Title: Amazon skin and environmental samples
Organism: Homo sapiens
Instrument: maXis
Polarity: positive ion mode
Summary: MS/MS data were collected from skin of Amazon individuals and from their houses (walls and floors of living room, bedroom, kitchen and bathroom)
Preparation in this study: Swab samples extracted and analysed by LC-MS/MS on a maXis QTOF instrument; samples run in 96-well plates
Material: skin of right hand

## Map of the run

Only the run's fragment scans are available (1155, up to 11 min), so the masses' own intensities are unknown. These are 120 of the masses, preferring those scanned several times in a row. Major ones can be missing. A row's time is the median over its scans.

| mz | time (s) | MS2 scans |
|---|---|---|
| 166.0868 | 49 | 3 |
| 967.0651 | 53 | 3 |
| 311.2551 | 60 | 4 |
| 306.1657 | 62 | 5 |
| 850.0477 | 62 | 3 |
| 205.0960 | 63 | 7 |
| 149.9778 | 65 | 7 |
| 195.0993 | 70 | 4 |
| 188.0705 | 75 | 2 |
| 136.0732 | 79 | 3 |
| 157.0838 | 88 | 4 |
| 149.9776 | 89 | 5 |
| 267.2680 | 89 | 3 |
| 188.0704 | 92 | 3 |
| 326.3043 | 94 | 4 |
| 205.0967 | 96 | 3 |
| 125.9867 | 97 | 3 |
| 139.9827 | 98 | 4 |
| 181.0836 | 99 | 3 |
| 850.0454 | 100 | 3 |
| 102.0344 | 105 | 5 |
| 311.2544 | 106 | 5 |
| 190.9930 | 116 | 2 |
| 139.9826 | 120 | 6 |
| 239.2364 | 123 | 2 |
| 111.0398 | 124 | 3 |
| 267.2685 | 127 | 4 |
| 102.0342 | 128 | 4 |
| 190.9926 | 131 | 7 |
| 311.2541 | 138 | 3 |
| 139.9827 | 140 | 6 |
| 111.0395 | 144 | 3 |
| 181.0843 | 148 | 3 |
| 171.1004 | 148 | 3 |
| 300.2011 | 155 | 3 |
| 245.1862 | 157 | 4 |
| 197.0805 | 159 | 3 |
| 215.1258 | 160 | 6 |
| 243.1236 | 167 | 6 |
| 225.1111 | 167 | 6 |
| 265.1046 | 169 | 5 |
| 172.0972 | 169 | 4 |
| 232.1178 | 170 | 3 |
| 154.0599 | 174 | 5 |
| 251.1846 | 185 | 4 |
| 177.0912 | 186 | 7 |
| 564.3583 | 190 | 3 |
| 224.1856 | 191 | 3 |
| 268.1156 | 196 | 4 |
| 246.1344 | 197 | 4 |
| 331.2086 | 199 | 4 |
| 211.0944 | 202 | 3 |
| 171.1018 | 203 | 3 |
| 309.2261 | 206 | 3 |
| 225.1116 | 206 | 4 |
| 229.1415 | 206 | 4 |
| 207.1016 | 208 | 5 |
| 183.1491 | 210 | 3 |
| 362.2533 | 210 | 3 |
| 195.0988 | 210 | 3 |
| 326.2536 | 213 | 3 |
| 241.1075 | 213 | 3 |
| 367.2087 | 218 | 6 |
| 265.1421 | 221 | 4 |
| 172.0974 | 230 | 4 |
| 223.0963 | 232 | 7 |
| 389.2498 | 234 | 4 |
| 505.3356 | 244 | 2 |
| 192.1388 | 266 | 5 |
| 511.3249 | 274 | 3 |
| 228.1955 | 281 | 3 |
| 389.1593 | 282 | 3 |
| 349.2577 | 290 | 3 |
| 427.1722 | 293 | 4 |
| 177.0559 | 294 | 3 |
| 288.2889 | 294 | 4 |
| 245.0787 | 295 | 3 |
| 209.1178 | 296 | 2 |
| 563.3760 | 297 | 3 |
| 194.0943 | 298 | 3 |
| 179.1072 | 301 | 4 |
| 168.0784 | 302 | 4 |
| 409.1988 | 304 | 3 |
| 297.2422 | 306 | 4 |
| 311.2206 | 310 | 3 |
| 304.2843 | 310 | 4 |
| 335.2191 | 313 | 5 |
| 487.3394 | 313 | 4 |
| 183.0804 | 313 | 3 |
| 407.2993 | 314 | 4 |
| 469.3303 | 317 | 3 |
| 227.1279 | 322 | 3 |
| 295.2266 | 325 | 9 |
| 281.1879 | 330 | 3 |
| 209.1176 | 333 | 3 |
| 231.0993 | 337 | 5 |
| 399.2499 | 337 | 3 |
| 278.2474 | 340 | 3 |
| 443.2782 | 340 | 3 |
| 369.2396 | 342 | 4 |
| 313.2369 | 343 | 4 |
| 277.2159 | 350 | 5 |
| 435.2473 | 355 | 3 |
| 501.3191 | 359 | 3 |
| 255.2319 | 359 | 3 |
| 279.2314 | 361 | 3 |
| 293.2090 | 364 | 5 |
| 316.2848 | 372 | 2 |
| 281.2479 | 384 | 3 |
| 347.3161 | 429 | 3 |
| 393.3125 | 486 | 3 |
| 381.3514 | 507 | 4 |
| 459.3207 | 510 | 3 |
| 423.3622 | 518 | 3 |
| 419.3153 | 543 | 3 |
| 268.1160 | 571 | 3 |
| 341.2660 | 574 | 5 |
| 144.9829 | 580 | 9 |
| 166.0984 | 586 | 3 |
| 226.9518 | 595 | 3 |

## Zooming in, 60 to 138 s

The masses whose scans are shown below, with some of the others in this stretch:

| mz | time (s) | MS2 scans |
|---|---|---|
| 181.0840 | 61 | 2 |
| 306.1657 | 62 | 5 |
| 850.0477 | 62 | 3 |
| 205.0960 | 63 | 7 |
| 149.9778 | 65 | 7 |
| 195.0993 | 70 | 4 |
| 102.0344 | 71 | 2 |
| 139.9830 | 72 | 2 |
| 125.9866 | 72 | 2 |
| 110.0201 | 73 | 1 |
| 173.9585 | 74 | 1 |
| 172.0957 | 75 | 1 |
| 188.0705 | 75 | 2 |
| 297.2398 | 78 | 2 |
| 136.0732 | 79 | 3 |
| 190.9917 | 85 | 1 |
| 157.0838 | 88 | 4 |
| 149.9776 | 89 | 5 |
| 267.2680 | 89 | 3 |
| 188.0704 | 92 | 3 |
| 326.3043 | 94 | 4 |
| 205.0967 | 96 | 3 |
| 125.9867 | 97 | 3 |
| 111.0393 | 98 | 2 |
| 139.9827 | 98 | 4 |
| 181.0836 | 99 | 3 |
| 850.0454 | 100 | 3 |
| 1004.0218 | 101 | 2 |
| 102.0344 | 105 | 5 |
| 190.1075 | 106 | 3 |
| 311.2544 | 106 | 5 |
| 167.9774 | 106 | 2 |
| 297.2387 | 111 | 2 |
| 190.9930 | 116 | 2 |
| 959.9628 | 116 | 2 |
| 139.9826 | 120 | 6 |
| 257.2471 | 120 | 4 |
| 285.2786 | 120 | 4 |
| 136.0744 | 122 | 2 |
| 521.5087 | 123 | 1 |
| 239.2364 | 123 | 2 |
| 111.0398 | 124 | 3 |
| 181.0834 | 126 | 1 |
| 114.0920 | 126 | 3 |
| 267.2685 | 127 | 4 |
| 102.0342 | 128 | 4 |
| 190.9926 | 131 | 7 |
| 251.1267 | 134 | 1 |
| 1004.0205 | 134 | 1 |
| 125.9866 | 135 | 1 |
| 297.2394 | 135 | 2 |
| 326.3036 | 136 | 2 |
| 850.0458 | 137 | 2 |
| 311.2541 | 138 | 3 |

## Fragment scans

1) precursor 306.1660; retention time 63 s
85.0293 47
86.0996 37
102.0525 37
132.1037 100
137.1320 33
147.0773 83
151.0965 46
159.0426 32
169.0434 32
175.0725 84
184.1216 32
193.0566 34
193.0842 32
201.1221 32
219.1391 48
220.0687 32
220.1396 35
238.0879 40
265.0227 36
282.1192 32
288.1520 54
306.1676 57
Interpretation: By mass alone: 137.1320 C10H17+, 85.0293 C4H5O2+. No confident formula. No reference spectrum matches.

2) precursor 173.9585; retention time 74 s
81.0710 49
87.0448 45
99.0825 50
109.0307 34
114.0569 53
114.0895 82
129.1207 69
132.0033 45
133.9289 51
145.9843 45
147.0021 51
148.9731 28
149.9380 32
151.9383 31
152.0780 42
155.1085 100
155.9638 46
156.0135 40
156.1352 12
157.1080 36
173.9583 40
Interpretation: No confident formula. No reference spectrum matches.

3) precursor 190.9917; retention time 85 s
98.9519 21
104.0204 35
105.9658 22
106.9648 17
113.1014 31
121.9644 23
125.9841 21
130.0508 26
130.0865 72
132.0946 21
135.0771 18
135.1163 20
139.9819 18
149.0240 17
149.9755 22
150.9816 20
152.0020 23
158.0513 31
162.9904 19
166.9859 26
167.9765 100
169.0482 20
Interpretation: No confident formula. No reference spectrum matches.

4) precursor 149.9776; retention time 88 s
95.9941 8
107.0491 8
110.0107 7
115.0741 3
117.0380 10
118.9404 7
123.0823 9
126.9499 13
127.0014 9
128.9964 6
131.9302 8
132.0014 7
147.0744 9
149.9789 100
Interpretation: Ion formula probably C4H5ClNOS+.

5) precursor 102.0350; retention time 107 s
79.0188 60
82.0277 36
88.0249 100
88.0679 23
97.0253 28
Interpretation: Losses from the precursor: HF to 82.0277. No confident formula. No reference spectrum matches.

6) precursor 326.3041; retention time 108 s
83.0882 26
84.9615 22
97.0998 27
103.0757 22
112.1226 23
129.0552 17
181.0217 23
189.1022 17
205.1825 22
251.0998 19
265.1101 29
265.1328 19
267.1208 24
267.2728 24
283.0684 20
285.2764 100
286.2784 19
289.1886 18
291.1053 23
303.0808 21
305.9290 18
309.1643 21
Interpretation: Ion formula probably C20H40NO2+. Much of the strong signal is not assigned to this ion.

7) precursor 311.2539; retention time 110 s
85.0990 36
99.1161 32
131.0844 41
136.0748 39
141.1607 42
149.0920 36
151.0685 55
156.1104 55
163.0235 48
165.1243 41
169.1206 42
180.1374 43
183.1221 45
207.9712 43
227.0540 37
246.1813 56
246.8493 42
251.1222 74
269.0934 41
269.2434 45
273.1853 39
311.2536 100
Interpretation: Losses from the precursor: C2H2O to 269.2434. By mass alone: 99.1161 C7H15+. No confident formula. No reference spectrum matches.

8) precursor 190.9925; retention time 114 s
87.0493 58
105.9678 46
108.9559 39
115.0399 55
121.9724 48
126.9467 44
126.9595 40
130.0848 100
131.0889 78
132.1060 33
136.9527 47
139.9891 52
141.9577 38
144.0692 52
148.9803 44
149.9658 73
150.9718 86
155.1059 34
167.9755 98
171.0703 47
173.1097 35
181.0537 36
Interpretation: No confident formula. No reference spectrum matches.

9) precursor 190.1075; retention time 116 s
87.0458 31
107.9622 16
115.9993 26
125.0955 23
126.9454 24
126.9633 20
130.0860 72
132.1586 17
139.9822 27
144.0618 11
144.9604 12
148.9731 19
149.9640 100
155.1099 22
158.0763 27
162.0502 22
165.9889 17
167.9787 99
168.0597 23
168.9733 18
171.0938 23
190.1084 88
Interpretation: Ion formula probably C8H16NO4+. Much of the strong signal is not assigned to this ion.

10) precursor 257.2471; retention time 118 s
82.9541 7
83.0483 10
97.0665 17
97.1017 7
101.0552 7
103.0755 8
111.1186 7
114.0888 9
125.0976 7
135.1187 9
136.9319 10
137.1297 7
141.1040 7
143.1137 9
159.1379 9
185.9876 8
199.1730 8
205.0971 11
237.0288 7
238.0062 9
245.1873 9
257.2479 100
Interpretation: Ion formula probably C16H33O2+.

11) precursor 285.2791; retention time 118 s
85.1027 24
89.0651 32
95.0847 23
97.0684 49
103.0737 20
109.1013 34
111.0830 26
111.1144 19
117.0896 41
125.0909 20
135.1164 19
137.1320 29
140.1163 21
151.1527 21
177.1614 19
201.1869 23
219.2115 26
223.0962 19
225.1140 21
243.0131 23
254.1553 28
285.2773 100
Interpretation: The ion is C18H37O2+. Much of the strong signal is not assigned to this ion.

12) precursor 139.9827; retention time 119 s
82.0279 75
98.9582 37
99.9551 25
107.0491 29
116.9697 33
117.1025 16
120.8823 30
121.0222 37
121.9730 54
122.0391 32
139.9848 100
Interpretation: Losses from the precursor: H2O to 121.9730. No confident formula. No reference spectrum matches.

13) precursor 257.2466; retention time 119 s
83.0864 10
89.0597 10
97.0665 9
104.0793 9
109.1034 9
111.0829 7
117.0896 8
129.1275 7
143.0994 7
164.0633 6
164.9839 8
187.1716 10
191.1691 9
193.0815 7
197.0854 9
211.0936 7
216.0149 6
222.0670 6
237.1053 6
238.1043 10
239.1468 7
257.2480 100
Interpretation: The ion is C16H33O2+. A better scan would help confirm this.

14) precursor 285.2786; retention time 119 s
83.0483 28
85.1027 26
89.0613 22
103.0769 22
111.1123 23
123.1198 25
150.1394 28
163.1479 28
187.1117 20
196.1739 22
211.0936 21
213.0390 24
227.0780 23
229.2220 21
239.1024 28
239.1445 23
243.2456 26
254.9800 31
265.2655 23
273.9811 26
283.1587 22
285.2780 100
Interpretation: Ion formula probably C18H37O2+. Much of the strong signal is not assigned to this ion.

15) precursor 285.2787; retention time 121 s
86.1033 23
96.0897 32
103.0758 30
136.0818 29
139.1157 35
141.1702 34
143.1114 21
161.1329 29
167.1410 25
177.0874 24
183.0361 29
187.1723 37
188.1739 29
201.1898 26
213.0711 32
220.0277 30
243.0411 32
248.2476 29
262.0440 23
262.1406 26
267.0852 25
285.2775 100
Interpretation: Ion formula probably C18H37O2+. Much of the strong signal is not assigned to this ion.

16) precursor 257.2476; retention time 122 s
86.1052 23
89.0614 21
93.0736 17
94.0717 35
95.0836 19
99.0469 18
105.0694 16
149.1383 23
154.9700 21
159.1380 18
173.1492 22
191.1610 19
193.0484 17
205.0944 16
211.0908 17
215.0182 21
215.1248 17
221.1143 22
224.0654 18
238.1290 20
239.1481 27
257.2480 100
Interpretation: Ion formula probably C16H33O2+. Much of the strong signal is not assigned to this ion.

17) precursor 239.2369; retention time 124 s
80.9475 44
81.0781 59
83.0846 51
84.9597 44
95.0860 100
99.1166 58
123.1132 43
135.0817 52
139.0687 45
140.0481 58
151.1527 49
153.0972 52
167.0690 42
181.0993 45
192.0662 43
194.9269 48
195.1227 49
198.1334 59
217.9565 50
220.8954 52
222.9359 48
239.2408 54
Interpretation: Ion formula probably C16H31O+. Much of the strong signal is not assigned to this ion.

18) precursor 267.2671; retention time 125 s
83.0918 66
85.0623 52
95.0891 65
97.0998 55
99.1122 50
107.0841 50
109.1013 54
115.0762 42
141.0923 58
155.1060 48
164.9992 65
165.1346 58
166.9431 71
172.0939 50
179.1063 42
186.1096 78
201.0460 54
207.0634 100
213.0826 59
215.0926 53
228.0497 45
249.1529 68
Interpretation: Ion formula probably C18H35O+. A better scan would help confirm this. Much of the strong signal is not assigned to this ion.

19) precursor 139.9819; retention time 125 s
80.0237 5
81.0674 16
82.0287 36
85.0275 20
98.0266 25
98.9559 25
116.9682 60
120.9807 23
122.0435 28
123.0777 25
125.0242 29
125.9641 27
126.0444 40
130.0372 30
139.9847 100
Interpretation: No confident formula. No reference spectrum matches.

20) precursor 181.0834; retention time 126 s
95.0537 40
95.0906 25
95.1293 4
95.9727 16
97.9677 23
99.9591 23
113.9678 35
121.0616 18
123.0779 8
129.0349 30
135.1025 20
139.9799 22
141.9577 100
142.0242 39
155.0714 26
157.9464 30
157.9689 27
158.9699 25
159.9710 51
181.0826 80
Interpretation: The ion is C8H14NaO3+. Another ion of the same compound would help confirm this. Much of the strong signal is not assigned to this ion.

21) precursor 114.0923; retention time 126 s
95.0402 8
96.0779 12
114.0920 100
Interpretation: The ion is C6H12NO+. A better scan would help confirm this.

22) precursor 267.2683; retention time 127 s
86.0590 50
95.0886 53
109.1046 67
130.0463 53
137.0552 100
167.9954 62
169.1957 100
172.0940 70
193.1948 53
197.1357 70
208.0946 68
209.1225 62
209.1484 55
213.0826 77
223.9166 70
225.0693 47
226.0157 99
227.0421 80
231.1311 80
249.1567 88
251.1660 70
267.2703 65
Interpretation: Ion formula probably C18H35O+. Much of the strong signal is not assigned to this ion.

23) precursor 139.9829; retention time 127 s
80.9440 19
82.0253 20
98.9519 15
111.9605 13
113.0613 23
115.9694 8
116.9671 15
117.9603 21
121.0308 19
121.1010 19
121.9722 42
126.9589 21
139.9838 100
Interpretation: Losses from the precursor: H2O to 121.9722. No confident formula. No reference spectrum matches.

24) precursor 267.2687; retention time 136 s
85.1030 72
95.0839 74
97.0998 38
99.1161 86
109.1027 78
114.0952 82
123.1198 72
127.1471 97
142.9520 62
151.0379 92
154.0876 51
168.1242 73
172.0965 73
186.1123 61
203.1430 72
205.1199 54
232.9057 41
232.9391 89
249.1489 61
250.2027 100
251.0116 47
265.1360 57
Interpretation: Ion formula probably C18H35O+. Much of the strong signal is not assigned to this ion.

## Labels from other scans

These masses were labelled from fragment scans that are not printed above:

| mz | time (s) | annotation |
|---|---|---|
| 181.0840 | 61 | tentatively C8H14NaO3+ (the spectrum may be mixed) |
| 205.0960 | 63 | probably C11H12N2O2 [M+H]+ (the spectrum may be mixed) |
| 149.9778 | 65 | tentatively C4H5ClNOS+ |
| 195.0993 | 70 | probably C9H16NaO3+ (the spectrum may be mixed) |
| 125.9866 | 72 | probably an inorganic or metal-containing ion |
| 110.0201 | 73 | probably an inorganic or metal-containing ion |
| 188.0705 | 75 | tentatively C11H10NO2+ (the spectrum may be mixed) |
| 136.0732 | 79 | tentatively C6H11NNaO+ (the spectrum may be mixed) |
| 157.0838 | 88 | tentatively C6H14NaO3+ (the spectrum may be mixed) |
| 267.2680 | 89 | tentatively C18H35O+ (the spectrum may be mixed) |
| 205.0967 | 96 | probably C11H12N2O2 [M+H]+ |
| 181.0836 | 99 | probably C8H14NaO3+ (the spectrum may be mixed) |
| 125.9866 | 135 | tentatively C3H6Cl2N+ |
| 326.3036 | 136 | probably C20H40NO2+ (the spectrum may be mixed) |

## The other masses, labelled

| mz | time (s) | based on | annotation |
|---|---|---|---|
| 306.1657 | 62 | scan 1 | unknown |
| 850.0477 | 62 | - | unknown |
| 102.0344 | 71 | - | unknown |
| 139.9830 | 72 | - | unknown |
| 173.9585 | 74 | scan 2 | unknown |
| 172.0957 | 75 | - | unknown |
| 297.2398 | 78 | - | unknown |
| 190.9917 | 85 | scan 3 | unknown |
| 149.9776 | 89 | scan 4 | tentatively C4H5ClNOS+ |
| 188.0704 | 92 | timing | probably [M+H-NH3]+ of the molecule that gives 205.0967 (C11H12N2O2) |
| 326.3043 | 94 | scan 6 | tentatively C20H40NO2+ (the spectrum may be mixed) |
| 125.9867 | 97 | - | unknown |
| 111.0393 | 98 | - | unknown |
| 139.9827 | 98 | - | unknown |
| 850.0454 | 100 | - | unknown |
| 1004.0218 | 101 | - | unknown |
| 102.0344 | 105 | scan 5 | unknown |
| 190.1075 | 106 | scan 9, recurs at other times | tentatively C8H16NO4+ (the spectrum may be mixed) (perhaps background, or a peak's tail) |
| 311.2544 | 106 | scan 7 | unknown |
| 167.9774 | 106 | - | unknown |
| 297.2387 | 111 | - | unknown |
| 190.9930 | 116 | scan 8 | unknown |
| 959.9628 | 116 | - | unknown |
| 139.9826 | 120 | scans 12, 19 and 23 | unknown |
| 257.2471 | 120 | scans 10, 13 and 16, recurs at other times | tentatively C16H33O2+ (perhaps background, or a peak's tail) |
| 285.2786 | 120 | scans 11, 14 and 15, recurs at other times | probably C18H37O2+ (the spectrum may be mixed) (perhaps background, or a peak's tail) |
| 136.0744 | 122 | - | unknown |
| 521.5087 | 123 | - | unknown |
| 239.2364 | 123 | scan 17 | tentatively C16H31O+ (the spectrum may be mixed) |
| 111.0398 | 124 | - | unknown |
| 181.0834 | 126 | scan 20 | probably C8H14NaO3+ (the spectrum may be mixed) |
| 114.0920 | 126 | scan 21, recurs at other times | probably C6H12NO+ (perhaps background, or a peak's tail) |
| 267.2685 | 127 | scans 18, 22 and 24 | tentatively C18H35O+ (the spectrum may be mixed) |
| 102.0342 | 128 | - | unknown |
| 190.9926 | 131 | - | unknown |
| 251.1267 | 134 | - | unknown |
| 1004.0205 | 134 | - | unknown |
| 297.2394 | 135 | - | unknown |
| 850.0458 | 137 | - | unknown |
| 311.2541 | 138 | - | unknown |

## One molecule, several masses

- At 96 s, 2 masses probably come from one molecule, C11H12N2O2: 205.0967 [M+H]+ and 188.0704 [M+H-NH3]+.